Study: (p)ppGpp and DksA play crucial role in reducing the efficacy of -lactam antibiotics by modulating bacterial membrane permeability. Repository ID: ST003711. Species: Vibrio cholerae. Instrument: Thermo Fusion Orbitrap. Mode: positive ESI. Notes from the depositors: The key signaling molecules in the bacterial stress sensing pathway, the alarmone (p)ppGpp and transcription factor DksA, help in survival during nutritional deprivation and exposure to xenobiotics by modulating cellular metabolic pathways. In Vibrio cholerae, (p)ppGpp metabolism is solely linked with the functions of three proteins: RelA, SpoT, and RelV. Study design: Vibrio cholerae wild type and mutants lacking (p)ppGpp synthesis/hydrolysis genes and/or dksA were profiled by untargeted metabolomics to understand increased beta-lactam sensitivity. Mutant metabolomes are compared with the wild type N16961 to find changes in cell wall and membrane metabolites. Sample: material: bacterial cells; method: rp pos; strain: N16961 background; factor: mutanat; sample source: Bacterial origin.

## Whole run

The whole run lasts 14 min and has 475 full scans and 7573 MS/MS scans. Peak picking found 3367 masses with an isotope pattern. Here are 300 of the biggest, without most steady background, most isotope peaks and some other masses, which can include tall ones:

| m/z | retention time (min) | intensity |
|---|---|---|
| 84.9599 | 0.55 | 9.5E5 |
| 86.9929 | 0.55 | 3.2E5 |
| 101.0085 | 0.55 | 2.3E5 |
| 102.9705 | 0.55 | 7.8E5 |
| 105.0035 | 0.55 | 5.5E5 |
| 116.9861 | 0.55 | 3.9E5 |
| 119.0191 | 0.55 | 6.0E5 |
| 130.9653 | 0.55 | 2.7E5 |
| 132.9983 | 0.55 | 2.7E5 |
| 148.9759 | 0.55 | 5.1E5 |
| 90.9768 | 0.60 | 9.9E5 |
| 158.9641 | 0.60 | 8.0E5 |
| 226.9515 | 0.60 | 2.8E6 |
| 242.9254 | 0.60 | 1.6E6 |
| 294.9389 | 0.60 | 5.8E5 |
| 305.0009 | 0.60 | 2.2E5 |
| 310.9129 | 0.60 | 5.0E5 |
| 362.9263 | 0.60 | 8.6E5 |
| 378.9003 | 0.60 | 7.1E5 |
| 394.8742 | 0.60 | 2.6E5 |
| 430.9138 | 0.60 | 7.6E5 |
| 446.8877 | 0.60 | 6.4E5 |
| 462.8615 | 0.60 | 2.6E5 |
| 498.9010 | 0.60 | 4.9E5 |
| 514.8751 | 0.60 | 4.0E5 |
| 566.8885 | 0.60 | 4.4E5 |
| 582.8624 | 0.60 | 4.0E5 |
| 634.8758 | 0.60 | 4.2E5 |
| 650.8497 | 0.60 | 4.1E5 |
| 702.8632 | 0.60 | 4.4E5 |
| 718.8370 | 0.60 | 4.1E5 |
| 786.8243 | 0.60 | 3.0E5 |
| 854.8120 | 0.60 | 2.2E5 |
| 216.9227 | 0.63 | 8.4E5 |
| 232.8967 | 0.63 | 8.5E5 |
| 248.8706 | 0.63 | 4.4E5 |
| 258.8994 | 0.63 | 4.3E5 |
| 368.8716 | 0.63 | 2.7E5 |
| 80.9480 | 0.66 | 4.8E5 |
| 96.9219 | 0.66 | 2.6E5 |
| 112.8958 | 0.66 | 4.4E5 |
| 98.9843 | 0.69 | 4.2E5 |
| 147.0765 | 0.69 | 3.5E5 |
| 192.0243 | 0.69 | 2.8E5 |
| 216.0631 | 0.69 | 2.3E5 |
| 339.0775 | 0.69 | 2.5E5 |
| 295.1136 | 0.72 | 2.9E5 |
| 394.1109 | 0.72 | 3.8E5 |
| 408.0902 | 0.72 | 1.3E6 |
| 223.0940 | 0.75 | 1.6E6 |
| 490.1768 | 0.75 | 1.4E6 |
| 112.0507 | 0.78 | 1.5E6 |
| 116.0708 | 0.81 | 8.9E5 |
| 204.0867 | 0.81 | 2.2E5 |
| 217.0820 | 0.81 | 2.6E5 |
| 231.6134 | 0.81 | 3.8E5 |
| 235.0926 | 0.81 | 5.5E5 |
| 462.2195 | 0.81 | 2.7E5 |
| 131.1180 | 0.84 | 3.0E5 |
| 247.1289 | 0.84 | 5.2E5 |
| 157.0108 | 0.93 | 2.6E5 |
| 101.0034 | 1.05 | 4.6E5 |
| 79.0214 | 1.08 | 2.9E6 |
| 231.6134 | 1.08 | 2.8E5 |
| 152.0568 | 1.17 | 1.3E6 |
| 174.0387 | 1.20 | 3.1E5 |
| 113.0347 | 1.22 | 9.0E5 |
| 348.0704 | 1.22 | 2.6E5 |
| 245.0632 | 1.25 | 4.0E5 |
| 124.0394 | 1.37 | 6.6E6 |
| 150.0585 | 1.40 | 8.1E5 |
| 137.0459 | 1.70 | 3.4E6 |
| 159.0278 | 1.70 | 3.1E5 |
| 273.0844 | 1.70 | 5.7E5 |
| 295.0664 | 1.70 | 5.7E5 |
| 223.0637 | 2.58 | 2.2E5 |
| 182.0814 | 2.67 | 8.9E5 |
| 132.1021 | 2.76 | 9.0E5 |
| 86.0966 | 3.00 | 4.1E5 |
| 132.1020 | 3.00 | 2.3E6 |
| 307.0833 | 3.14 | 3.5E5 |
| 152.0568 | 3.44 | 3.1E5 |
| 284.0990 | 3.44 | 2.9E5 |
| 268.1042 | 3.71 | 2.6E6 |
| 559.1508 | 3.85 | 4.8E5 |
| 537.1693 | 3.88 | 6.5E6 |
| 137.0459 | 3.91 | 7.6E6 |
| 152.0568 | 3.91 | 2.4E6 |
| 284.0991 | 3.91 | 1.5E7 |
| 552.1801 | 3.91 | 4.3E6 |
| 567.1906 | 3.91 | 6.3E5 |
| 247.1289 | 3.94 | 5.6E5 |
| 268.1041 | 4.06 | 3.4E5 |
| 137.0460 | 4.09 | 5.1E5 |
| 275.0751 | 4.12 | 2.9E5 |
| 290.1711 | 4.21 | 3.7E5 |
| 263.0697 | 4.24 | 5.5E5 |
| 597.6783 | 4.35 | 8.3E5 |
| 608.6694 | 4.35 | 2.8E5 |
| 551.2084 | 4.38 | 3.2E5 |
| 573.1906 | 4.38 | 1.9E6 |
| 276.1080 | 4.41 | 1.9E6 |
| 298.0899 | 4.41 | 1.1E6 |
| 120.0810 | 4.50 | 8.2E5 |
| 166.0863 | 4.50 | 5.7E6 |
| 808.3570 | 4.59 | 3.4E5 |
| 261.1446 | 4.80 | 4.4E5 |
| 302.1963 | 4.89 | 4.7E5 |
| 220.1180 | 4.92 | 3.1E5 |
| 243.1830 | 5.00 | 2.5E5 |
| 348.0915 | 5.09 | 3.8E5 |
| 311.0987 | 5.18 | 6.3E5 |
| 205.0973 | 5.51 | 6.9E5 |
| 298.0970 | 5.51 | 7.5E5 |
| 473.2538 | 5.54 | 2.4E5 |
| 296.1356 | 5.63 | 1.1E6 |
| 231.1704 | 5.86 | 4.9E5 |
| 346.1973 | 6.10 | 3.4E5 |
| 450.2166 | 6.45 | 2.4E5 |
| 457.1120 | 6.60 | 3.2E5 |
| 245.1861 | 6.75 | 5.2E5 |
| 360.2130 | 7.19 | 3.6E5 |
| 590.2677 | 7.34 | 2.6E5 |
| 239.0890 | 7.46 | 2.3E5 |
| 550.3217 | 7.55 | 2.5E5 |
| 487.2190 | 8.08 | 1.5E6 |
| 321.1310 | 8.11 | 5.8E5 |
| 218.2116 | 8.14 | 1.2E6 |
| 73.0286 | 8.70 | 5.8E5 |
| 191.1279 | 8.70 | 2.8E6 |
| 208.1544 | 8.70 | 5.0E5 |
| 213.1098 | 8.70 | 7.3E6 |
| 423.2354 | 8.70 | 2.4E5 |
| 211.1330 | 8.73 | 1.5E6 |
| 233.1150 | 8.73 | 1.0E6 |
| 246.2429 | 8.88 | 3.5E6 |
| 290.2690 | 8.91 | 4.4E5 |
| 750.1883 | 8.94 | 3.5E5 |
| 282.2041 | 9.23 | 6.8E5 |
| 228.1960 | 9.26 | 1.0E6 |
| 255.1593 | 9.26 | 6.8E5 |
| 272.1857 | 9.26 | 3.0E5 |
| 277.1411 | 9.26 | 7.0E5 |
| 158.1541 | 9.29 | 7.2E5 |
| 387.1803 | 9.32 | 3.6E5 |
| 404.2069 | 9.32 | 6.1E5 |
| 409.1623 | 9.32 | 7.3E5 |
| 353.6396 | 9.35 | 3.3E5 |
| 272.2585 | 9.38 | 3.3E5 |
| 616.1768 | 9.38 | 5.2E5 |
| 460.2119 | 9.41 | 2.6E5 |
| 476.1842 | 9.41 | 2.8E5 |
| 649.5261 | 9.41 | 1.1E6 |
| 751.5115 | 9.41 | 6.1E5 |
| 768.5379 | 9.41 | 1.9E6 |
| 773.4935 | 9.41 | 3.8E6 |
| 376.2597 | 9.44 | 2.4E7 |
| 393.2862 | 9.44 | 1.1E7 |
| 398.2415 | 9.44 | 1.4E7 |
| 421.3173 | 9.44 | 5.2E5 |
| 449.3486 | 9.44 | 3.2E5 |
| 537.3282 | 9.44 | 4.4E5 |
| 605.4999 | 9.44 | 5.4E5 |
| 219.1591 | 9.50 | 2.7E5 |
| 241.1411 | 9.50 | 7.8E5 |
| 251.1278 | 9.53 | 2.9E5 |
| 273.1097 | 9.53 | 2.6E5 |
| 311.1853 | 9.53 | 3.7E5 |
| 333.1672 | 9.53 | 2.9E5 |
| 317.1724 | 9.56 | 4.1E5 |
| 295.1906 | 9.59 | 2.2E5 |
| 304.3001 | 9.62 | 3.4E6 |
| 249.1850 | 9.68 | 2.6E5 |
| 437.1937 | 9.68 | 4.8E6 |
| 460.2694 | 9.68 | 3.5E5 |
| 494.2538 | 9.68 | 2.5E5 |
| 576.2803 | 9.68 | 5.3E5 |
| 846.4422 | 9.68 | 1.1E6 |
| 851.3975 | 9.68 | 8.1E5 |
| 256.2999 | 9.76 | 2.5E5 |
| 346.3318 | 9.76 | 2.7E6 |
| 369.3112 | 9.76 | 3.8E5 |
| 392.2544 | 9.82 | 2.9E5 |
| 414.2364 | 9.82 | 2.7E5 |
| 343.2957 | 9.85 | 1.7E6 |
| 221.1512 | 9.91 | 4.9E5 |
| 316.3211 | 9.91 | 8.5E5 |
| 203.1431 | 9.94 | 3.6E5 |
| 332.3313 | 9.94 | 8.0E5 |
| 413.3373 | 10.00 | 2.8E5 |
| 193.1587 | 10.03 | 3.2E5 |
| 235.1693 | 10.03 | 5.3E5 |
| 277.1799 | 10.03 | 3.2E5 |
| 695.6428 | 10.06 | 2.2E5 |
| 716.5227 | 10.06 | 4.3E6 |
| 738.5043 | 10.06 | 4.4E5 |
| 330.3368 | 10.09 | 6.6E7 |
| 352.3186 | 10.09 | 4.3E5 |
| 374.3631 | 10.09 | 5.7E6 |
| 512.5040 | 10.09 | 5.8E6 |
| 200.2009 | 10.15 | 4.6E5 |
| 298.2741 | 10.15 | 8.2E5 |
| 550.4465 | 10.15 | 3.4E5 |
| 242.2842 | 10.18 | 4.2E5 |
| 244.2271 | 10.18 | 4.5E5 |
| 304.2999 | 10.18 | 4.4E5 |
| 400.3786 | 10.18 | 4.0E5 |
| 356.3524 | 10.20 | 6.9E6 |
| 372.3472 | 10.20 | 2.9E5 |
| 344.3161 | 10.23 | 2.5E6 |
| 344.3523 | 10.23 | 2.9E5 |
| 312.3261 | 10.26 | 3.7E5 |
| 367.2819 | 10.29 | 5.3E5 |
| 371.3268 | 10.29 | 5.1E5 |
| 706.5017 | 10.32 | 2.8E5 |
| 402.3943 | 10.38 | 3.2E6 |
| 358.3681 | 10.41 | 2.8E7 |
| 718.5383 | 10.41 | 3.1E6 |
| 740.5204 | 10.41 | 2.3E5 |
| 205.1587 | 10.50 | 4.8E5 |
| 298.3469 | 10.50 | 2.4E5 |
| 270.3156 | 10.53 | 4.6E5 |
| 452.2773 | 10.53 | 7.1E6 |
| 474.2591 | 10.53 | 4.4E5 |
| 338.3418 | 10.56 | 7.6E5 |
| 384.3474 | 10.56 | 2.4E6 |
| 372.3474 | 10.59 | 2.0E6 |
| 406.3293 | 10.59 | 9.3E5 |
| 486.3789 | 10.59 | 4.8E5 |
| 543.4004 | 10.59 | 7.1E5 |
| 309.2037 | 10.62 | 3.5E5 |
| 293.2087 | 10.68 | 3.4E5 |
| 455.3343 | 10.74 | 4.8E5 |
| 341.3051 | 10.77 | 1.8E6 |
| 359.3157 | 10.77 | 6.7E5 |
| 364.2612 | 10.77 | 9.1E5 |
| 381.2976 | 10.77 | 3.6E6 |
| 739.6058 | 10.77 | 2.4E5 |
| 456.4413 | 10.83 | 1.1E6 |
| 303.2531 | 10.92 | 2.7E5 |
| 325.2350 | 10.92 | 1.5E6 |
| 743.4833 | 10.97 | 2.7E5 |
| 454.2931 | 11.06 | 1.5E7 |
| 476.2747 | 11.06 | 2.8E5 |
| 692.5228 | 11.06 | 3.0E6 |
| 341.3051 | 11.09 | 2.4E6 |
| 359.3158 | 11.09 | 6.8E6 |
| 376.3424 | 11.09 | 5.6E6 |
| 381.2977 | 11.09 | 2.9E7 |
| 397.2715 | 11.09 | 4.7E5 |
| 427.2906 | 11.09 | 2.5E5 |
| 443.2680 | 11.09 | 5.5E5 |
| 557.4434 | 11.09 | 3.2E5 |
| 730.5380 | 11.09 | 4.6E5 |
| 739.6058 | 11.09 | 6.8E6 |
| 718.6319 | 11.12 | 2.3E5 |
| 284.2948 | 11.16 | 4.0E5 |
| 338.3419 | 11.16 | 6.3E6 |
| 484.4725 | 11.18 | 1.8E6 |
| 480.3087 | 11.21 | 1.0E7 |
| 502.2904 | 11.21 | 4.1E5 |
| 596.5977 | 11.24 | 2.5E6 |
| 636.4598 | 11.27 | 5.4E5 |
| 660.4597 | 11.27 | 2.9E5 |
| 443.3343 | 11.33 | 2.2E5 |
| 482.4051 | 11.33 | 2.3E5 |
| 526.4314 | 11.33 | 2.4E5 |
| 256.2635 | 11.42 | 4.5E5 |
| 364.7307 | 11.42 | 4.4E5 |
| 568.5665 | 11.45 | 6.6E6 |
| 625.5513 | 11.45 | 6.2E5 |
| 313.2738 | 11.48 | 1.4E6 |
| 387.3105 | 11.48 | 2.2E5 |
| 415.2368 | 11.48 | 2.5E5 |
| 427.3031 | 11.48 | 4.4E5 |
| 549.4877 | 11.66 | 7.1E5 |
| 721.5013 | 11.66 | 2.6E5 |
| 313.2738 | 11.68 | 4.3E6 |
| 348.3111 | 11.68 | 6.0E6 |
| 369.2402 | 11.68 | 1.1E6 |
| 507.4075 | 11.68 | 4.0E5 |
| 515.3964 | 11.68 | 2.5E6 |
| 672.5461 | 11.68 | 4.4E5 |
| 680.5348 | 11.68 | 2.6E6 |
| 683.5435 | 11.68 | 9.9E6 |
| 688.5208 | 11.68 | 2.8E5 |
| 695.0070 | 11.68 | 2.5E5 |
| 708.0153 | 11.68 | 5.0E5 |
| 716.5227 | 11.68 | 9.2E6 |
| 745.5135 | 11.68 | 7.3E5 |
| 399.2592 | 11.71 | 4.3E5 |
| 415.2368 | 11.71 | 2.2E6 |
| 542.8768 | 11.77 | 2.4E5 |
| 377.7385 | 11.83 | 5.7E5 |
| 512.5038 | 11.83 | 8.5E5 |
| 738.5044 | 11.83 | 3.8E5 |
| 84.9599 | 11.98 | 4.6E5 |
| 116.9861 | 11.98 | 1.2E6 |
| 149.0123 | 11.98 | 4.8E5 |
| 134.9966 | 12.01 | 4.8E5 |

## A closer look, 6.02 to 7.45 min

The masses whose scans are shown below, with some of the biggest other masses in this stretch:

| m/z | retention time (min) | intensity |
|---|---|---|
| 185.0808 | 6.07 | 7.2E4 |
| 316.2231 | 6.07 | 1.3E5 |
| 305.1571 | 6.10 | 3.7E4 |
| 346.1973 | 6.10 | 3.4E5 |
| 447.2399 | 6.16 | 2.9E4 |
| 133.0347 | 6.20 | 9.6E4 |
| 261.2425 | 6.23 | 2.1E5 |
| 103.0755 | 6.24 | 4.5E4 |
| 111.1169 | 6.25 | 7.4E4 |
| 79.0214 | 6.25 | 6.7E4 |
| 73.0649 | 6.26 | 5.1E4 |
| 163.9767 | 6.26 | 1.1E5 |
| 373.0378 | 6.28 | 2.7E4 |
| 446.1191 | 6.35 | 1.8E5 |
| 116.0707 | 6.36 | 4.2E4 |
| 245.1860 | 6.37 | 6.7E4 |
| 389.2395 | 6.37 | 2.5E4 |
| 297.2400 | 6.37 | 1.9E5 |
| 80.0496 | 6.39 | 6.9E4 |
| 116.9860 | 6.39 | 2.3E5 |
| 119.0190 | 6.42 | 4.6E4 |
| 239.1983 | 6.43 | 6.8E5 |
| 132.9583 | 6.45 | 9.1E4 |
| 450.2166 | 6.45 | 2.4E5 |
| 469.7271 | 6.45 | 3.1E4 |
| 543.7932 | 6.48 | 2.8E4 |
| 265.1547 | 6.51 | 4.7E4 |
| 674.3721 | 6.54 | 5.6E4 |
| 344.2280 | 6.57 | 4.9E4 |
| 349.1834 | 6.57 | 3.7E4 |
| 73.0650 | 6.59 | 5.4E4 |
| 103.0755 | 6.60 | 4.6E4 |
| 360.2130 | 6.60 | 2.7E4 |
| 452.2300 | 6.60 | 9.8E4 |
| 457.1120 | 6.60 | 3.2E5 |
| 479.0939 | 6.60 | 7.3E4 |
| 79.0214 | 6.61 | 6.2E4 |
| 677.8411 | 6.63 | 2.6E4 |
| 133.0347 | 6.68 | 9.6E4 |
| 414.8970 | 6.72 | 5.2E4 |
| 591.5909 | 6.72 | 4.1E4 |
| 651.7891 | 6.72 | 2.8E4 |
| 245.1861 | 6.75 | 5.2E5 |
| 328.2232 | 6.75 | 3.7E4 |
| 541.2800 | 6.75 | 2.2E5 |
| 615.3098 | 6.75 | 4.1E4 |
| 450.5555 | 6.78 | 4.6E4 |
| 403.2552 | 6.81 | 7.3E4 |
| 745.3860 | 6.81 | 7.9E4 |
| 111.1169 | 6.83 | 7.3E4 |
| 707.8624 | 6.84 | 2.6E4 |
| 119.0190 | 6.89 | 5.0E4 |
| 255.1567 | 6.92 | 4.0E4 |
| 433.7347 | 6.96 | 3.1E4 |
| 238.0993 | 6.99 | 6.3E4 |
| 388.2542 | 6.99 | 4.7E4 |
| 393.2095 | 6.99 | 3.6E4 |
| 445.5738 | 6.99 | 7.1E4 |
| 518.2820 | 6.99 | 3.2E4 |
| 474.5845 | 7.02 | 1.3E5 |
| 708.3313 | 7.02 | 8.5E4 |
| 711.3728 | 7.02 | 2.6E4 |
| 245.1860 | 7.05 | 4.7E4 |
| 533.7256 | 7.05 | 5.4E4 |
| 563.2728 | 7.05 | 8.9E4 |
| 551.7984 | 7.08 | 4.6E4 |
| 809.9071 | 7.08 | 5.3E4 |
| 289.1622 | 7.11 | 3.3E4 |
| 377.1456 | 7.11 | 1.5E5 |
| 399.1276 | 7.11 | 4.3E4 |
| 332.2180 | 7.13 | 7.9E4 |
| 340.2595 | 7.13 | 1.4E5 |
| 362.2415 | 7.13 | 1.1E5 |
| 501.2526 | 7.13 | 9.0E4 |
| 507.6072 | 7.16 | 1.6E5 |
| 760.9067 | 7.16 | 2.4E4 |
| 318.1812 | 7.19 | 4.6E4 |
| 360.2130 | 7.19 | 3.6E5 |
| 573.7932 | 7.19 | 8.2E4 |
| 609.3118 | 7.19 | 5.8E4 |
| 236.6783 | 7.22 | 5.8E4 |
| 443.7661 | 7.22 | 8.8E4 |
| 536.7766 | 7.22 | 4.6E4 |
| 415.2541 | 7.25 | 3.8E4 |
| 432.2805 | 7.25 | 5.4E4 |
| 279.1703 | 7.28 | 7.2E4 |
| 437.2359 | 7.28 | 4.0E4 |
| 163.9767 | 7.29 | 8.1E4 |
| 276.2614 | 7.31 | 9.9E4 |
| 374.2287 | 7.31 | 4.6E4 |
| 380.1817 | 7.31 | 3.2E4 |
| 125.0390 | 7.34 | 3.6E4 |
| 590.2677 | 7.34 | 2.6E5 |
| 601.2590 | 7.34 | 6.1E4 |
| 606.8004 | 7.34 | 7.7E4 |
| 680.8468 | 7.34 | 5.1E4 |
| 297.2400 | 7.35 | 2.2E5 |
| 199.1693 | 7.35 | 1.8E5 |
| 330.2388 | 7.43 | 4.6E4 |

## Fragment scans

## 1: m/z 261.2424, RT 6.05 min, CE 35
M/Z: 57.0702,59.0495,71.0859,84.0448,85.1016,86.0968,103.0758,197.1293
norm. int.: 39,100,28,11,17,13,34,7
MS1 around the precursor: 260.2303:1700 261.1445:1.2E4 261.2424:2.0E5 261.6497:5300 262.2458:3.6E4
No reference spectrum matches. Formula: undetermined. Small ions: 103.0758 C5H11O2+, 85.1016 C6H13+, 71.0859 C5H11+, 59.0495 C3H7O+, 57.0702 C4H9+.

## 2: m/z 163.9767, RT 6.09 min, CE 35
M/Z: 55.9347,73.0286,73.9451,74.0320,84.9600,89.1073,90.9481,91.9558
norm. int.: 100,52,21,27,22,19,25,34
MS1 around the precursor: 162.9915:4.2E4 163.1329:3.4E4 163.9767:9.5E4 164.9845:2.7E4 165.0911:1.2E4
Reads as inorganic or metal-containing ion.

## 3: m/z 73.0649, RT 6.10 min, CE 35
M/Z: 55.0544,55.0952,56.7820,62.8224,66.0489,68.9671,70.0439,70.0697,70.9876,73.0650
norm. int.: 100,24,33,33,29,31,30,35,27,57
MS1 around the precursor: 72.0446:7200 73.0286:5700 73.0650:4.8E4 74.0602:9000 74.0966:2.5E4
Likely formula C4H8O ([M+H]+, ion C4H9O+). Much of the strong signal is not assigned to this ion.

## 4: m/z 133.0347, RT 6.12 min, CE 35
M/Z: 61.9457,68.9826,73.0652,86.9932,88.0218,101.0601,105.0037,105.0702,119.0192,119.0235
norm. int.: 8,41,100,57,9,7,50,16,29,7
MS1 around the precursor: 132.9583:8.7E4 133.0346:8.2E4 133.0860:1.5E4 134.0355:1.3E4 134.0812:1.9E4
Reads as magnesium adduct ion (MgC3H9O4+). The spectrum may be mixed.

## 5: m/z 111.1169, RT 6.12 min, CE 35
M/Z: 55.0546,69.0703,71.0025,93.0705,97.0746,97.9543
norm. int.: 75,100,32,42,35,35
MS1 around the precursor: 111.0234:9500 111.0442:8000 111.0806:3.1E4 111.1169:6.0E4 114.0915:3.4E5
Composition C8H15+; not identified further. A better scan would help confirm this.
Annotated peaks: 55.0546 = C4H7+ loss of C4H8; 69.0703 = C5H9+ loss of C3H6

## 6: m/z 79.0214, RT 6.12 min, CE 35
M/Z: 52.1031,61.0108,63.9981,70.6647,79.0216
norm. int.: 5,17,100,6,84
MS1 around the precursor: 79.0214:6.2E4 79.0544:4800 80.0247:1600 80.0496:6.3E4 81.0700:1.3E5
C2H6OS, seen as [M+H]+; assigned to Dimethyl sulfoxide, C[S+](C)[O-].
Possible structures for C2H6OS [M+H]+ (probability): Dimethyl sulfoxide, C[S+](C)[O-] 90%; none of these 10%
Annotated peaks: 61.0108 = C2H5S+ loss of H2O; 79.0216 = C2H7OS+ (precursor)

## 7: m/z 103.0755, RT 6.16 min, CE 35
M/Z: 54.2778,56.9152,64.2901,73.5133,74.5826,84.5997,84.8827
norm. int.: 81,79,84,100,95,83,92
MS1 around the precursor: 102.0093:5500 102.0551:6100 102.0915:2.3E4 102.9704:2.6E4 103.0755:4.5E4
Ion formula probably C5H11O2+. Another ion of the same compound would help confirm this. Much of the strong signal is not assigned to this ion.

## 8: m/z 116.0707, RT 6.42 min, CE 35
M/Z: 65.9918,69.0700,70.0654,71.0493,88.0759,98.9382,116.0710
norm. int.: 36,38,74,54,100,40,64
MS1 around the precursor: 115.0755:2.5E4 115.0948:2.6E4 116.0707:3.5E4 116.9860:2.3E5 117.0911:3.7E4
Likely formula C5H9NO2 ([M+H]+, ion C5H10NO2+).
Annotated peaks: 70.0654 = C4H8N+ loss of CH2O2; 71.0493 = C4H7O+ loss of CH3NO; 88.0759 = C4H10NO+ loss of CO; 116.0710 = C5H10NO2+ (precursor)

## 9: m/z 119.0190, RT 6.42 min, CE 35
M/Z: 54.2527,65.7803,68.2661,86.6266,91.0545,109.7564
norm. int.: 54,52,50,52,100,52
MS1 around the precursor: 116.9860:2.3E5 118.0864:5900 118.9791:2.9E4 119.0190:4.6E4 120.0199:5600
Reads as magnesium adduct ion (MgC2H7O4+). A better scan would help confirm this.

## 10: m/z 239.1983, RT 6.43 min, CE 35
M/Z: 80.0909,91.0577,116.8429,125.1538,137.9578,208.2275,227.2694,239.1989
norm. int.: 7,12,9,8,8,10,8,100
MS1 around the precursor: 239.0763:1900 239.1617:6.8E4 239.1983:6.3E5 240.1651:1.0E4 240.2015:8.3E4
Reads as siloxane background ion. A better scan would help confirm this.

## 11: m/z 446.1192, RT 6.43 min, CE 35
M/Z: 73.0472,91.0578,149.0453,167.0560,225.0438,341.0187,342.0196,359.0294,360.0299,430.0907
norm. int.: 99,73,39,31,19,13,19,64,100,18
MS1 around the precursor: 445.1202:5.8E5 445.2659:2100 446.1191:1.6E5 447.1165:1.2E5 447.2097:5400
Reads as siloxane background ion.

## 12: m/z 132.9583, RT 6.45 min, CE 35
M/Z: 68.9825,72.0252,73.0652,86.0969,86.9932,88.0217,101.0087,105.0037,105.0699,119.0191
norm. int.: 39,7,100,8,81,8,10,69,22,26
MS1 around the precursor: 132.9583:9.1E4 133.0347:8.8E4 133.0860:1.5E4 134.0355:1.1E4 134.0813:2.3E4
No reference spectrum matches. Formula: undetermined. The spectrum may be mixed.

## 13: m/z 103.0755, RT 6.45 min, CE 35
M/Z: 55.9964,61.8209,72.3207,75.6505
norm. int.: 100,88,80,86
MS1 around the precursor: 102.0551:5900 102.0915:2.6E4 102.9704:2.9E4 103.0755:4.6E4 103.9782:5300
Ion formula probably C5H11O2+. Another ion of the same compound would help confirm this. Much of the strong signal is not assigned to this ion.

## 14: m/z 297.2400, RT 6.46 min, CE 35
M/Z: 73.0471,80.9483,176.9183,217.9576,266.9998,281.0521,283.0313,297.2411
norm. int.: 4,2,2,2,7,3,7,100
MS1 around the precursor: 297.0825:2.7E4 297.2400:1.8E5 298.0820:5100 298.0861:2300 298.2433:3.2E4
Composition C16H34NaO3+; not identified further. Another ion of the same compound would help confirm this.

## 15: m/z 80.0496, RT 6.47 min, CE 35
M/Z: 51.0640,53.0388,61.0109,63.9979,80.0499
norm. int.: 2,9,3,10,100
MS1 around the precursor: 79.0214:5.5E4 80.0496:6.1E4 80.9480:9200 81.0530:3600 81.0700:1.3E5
Ion formula probably C5H6N+. Possibly formed in the source.

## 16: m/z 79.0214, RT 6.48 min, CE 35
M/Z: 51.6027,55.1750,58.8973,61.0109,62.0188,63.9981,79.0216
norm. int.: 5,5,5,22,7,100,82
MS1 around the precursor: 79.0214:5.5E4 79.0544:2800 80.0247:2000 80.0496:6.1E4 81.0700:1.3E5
C2H6OS, seen as [M+H]+; assigned to Dimethyl sulfoxide, C[S+](C)[O-].
Possible structures for C2H6OS [M+H]+ (probability): Dimethyl sulfoxide, C[S+](C)[O-] 90%; none of these 10%
Annotated peaks: 61.0109 = C2H5S+ loss of H2O; 79.0216 = C2H7OS+ (precursor)

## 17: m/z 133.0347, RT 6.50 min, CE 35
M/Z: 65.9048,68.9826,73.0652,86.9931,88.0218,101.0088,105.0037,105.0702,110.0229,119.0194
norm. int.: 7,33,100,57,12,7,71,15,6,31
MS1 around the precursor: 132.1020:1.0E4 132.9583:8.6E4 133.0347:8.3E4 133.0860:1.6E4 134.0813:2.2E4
Reads as magnesium adduct ion (MgC3H9O4+). The spectrum may be mixed.

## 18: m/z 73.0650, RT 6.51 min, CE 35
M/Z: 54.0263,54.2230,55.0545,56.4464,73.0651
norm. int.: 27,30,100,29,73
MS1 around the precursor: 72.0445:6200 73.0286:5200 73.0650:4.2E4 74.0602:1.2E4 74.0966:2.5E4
Composition C4H9O+; not identified further. A better scan would help confirm this.
Possible structures for C4H8O [M+H]+ (probability): 2-methylpropanal, CC(C)C=O 13%; Butanone, CCC(C)=O 8%; Butanal, CCCC=O 4%; none of these 75%
Annotated peaks: 55.0545 = C4H7+ loss of H2O; 73.0651 = C4H9O+ (precursor)

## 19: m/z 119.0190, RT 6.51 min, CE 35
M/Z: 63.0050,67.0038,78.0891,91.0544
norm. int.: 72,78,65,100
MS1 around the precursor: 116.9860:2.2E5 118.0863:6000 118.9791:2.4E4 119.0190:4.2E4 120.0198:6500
Reads as magnesium adduct ion (MgC2H7O4+). A better scan would help confirm this.

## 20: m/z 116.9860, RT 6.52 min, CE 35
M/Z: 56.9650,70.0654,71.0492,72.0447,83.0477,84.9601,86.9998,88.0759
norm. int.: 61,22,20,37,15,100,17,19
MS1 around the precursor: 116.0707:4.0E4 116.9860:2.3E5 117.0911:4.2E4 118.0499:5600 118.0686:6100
Reads as inorganic or metal-containing ion. A better scan would help confirm this.

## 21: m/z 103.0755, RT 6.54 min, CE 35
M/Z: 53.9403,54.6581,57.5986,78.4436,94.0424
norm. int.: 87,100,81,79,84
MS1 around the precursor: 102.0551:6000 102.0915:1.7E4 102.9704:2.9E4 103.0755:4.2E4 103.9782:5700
Ion formula probably C5H11O2+. A better scan would help confirm this. Much of the strong signal is not assigned to this ion.

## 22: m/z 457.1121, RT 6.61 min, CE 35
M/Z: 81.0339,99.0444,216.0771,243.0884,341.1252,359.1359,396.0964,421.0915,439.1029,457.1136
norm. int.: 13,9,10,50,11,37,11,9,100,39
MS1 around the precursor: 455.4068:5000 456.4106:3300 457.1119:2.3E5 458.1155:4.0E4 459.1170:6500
[M+H]+, C17H21N4O9P, Cc1cc2nc3c(O)nc(=O)nc-3n(CC(O)C(O)C(O)COP(=O)(O)O)c2cc1C, flavin mononucleotide [level 2]. Class: Nucleosides, nucleotides, and analogues > Flavin nucleotides.
Annotated peaks: 81.0339 = C5H5O+; 99.0444 = C5H7O2+; 216.0771 = C11H10N3O2+; 243.0884 = C12H11N4O2+ (piece *n1c2nc(=O)nc(O)c-2nc2cc(C)c(C)cc21); 359.1359 = C17H19N4O5+ (piece *CC(O)C(O)C(O)Cn1c2nc(=O)nc(O)c-2nc2cc(C)c(C)cc21); 396.0964 = C16H19N3O7P+ loss of CH3NO2; 421.0915 = C17H18N4O7P+ loss of 2 H2O; 439.1029 = C17H20N4O8P+ loss of H2O; 457.1136 = C17H22N4O9P+ (precursor)

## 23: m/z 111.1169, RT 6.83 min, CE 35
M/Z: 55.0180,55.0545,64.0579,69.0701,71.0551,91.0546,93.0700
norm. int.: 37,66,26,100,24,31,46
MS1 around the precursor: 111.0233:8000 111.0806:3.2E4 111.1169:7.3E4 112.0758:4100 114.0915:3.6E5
Composition C8H15+; not identified further.
Annotated peaks: 55.0545 = C4H7+ loss of C4H8; 69.0701 = C5H9+ loss of C3H6

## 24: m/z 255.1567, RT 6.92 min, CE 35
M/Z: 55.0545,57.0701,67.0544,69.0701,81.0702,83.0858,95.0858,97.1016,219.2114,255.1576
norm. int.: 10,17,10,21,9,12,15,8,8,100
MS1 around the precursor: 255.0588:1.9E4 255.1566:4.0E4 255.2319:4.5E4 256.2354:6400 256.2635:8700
Composition C12H24NaO4+; not identified further. Another ion of the same compound would help confirm this.
Annotated peaks: 55.0545 = C4H7+; 57.0701 = C4H9+; 67.0544 = C5H7+; 69.0701 = C5H9+; 81.0702 = C6H9+; 83.0858 = C6H11+; 95.0858 = C7H11+; 97.1016 = C7H13+; 255.1576 = C12H24NaO4+ (precursor)

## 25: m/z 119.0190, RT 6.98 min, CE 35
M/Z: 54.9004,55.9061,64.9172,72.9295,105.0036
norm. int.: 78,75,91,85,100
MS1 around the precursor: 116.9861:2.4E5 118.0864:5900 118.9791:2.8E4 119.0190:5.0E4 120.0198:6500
Reads as inorganic or metal-containing ion.

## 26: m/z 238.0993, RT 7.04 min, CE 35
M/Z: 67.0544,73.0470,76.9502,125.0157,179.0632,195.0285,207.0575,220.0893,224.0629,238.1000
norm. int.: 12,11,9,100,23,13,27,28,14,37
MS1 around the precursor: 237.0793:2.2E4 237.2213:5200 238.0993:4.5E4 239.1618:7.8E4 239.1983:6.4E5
C13H16ClNO, seen as [M+H]+; assigned to Ketamine, CNC1(c2ccccc2Cl)CCCCC1=O. Class: Benzene and substituted derivatives.
Possible structures for C13H16ClNO [M+H]+ (probability): Ketamine, CNC1(c2ccccc2Cl)CCCCC1=O 91%; none of these 9%
Annotated peaks: 67.0544 = C5H7+; 125.0157 = C7H6Cl+ chlorobenzyl; 179.0632 = C11H12Cl+ loss of C2H5NO; 207.0575 = C12H12ClO+ loss of CH5N; 220.0893 = C13H15ClN+ loss of H2O; 238.1000 = C13H17ClNO+ (precursor)

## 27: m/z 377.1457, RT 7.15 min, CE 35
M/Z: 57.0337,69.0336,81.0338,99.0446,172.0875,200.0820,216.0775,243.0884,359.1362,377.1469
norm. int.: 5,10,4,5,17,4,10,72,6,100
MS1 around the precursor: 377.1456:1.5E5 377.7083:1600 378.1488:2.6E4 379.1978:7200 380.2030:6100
Level 2: Riboflavin | C17H20N4O6 | [M+H]+ | Cc1cc2nc3c(=O)[nH]c(=O)nc-3n(CC(O)C(O)C(O)CO)c2cc1C.
Annotated peaks: 69.0336 = C4H5O+; 81.0338 = C5H5O+; 99.0446 = C5H7O2+; 172.0875 = C10H10N3+; 200.0820 = C11H10N3O+; 216.0775 = C11H10N3O2+; 243.0884 = C12H11N4O2+ (piece *n1c2nc(=O)[nH]c(=O)c-2nc2cc(C)c(C)cc21); 359.1362 = C17H19N4O5+ loss of H2O; 377.1469 = C17H21N4O6+ (precursor)

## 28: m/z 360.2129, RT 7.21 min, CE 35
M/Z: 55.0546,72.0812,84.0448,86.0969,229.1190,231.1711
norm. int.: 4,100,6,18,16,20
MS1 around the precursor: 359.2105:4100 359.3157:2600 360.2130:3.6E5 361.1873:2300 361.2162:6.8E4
Likely formula C16H29N3O6 ([M+H]+, ion C16H30N3O6+). Class: Carboxylic acids and derivatives.
Annotated peaks: 55.0546 = C4H7+; 72.0812 = C4H10N+; 84.0448 = C4H6NO+; 86.0969 = C5H12N+; 229.1190 = C10H17N2O4+; 231.1711 = C11H23N2O3+

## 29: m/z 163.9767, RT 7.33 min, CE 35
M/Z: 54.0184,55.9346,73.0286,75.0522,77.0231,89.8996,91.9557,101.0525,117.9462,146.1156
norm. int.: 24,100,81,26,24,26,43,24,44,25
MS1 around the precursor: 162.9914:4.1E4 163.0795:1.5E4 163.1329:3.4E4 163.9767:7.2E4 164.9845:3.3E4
Reads as inorganic or metal-containing ion. A better scan would help confirm this.

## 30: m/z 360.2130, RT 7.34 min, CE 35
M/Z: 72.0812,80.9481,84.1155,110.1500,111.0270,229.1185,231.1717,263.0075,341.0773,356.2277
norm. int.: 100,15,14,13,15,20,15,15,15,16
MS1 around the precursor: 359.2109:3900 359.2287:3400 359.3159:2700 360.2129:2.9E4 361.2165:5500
Ion formula probably C16H30N3O6+.
Annotated peaks: 72.0812 = C4H10N+; 229.1185 = C10H17N2O4+; 231.1717 = C11H23N2O3+

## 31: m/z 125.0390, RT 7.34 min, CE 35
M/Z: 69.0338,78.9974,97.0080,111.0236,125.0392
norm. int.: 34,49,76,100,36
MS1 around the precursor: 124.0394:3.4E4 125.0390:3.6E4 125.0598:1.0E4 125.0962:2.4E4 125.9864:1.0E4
Reads as aluminium adduct ion (AlC2H10O4+). A better scan would help confirm this. The spectrum may be mixed.

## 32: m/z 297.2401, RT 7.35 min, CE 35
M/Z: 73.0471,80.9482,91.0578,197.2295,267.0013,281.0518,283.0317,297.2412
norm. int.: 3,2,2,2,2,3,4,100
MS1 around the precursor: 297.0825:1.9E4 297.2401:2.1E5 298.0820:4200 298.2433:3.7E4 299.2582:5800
Composition C16H34NaO3+; not identified further. Another ion of the same compound would help confirm this.

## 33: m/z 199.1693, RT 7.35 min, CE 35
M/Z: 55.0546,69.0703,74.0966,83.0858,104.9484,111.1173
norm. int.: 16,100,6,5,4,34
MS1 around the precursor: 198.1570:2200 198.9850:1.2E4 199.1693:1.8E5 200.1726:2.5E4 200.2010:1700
Likely formula C12H22O2 ([M+H]+, ion C12H23O2+).
Annotated peaks: 55.0546 = C4H7+; 69.0703 = C5H9+; 83.0858 = C6H11+; 111.1173 = C8H15+ loss of C4H8O2

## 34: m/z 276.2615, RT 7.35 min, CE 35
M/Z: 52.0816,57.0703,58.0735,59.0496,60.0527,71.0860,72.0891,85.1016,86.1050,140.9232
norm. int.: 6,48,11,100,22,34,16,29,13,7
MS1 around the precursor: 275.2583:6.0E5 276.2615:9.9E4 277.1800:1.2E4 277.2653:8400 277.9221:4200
Likely formula C16H34O3 ([M+H]+, ion C16H35O3+). What was isolated is the M+1 isotope of that ion.

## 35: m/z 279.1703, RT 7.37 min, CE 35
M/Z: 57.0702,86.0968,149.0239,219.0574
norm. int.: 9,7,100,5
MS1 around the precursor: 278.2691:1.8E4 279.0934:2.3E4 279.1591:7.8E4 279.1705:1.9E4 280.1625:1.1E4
Likely formula C15H22N2O3 ([M+H]+, ion C15H23N2O3+). Class: Carboxylic acids and derivatives. A better scan would help confirm this. The spectrum may be mixed.
Annotated peaks: 57.0702 = C4H9+; 86.0968 = C5H12N+; 149.0239 = C8H5O3+

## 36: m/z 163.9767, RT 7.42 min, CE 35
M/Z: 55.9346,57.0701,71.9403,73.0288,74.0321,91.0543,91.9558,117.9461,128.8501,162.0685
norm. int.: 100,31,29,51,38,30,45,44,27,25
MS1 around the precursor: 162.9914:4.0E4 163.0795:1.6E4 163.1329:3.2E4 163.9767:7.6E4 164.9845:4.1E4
Reads as inorganic or metal-containing ion.

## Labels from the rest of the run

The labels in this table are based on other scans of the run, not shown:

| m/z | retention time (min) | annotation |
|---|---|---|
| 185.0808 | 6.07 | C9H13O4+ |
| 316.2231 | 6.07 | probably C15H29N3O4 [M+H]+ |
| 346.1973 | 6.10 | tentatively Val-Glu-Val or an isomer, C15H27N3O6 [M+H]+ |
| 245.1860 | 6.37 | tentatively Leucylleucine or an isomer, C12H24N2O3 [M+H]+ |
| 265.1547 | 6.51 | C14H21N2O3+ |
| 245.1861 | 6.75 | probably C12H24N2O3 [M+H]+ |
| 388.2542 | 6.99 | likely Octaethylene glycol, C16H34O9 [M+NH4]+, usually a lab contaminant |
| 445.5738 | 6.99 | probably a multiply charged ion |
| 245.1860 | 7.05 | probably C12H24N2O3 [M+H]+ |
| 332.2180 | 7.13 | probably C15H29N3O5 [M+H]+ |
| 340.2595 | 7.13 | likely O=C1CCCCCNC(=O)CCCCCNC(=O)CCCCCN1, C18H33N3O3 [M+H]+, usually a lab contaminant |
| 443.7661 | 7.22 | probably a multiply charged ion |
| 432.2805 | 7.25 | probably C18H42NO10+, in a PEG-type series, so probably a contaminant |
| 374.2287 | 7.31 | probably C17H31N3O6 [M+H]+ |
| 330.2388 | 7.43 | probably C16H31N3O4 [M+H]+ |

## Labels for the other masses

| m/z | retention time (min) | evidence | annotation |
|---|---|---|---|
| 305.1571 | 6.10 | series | probably a PEG-type polymer or detergent, one of a series 44.026 Da apart in neutral mass |
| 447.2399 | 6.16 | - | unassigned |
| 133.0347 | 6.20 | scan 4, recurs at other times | probably a magnesium adduct ion (perhaps background, or a peak's tail) |
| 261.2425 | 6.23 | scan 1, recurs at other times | unassigned (perhaps background, or a peak's tail) |
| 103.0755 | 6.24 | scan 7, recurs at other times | tentatively C5H11O2+ (the spectrum may be mixed) (perhaps background, or a peak's tail) |
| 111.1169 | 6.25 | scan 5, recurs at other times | probably C8H15+ (perhaps background, or a peak's tail) |
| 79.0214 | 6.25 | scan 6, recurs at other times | Dimethyl sulfoxide, C2H6OS [M+H]+, usually a lab contaminant (perhaps background, or a peak's tail) |
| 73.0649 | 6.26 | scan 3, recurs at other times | probably C4H8O [M+H]+ (the spectrum may be mixed) (perhaps background, or a peak's tail) |
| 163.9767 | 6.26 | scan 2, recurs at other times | probably an inorganic or metal-containing ion (perhaps background, or a peak's tail) |
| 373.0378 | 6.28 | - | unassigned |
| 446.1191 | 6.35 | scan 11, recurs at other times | probably a siloxane background ion (perhaps background, or a peak's tail) |
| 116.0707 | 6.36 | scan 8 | probably C5H9NO2 [M+H]+ |
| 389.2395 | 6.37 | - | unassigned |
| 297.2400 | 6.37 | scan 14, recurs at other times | probably C16H34NaO3+ (perhaps background, or a peak's tail) |
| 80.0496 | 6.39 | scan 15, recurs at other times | tentatively C5H6N+ (perhaps background, or a peak's tail) |
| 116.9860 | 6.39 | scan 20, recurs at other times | probably an inorganic or metal-containing ion (perhaps background, or a peak's tail) |
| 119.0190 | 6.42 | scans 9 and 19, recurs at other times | probably a magnesium adduct ion (perhaps background, or a peak's tail) |
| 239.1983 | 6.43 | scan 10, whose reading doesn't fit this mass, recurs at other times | unassigned (perhaps background, or a peak's tail) |
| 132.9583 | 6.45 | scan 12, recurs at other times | unassigned (perhaps background, or a peak's tail) |
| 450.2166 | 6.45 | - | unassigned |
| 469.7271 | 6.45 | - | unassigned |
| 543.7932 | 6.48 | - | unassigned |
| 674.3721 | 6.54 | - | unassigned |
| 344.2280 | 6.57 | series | probably a PEG-type polymer or detergent, one of a series 44.026 Da apart in neutral mass |
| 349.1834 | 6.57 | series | probably a PEG-type polymer or detergent, one of a series 44.026 Da apart in neutral mass |
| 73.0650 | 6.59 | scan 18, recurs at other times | probably C4H9O+ (perhaps background, or a peak's tail) |
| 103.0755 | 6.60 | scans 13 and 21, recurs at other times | tentatively C5H11O2+ (the spectrum may be mixed) (perhaps background, or a peak's tail) |
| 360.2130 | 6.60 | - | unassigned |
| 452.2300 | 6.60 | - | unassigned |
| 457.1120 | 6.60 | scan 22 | putatively flavin mononucleotide, C17H21N4O9P [M+H]+ |
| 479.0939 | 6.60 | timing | probably [M+Na]+ of the molecule that gives 457.1120 (putatively flavin mononucleotide) |
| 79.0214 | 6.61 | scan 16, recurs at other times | Dimethyl sulfoxide, C2H6OS [M+H]+, usually a lab contaminant (perhaps background, or a peak's tail) |
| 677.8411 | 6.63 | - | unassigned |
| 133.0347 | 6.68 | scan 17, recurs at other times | probably a magnesium adduct ion (perhaps background, or a peak's tail) |
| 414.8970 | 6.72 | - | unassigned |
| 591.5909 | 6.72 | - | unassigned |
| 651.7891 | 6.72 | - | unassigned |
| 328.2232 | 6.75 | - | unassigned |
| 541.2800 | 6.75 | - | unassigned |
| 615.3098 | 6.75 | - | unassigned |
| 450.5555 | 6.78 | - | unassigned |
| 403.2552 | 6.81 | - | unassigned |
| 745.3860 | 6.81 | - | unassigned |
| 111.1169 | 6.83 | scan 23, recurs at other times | C8H15+ (perhaps background, or a peak's tail) |
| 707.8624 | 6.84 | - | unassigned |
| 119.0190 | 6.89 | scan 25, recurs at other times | probably an inorganic or metal-containing ion (perhaps background, or a peak's tail) |
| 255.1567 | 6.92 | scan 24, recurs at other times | probably C12H24NaO4+ (perhaps background, or a peak's tail) |
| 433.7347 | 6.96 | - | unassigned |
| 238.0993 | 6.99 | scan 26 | Ketamine, C13H16ClNO [M+H]+ |
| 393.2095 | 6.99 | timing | probably [M+Na]+ of the molecule that gives 388.2542 (likely Octaethylene glycol), usually a lab contaminant |
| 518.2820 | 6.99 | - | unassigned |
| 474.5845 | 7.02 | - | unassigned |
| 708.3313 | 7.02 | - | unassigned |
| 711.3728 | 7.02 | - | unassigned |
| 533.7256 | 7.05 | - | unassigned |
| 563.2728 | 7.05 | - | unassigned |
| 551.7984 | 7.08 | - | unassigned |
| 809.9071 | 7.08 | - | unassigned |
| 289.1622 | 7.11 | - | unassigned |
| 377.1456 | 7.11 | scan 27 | putatively Riboflavin, C17H20N4O6 [M+H]+ |
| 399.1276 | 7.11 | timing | probably [M+Na]+ of the molecule that gives 377.1456 (putatively Riboflavin) |
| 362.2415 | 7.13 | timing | probably [M+Na]+ of the molecule that gives 340.2595 (likely O=C1CCCCCNC(=O)CCCCCNC(=O)CCCCCN1), usually a lab contaminant |
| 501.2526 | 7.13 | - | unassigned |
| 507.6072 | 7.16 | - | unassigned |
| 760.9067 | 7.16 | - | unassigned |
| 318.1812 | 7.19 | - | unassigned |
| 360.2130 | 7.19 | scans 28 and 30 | probably C16H29N3O6 [M+H]+ |
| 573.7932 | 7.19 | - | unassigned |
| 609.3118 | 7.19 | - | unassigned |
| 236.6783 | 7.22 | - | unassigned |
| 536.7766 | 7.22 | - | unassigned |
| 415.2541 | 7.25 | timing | probably [M+H]+ of the molecule that gives 432.2805 (C18H38O10), in a PEG-type series, so probably a contaminant |
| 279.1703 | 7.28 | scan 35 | probably C15H22N2O3 [M+H]+ (the spectrum may be mixed) |
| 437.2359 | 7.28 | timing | probably [M+Na]+ of the molecule that gives 432.2805 (C18H38O10), in a PEG-type series, so probably a contaminant |
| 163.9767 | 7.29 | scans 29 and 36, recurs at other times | probably an inorganic or metal-containing ion (perhaps background, or a peak's tail) |
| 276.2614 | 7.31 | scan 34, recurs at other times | perhaps an isotope peak of C16H35O3+ (perhaps background, or a peak's tail) |
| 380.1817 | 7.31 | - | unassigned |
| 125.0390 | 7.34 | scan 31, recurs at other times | probably an aluminium adduct ion (perhaps background, or a peak's tail) |
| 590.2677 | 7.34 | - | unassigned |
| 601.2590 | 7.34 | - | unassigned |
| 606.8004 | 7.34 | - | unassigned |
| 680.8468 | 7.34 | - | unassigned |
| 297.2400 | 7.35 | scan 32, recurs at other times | probably C16H34NaO3+ (perhaps background, or a peak's tail) |
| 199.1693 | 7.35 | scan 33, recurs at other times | probably C12H22O2 [M+H]+ (perhaps background, or a peak's tail) |

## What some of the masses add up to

- At 6.60 min, 2 masses probably come from one molecule, putatively flavin mononucleotide (C17H21N4O9P): 457.1120 [M+H]+ and 479.0939 [M+Na]+.
- At 6.99 min, 2 masses probably come from one molecule, likely Octaethylene glycol (C16H34O9), usually a lab contaminant: 388.2542 [M+NH4]+ and 393.2095 [M+Na]+.
- At 7.11 min, 2 masses probably come from one molecule, putatively Riboflavin (C17H20N4O6): 377.1456 [M+H]+ and 399.1276 [M+Na]+.
- At 7.13 min, 2 masses probably come from one molecule, likely O=C1CCCCCNC(=O)CCCCCNC(=O)CCCCCN1 (C18H33N3O3), usually a lab contaminant: 340.2595 [M+H]+ and 362.2415 [M+Na]+.
- At 7.25 min, 3 masses probably come from one molecule, C18H38O10, in a PEG-type series, so probably a contaminant: 432.2805 [M+NH4]+, 415.2541 [M+H]+ and 437.2359 [M+Na]+.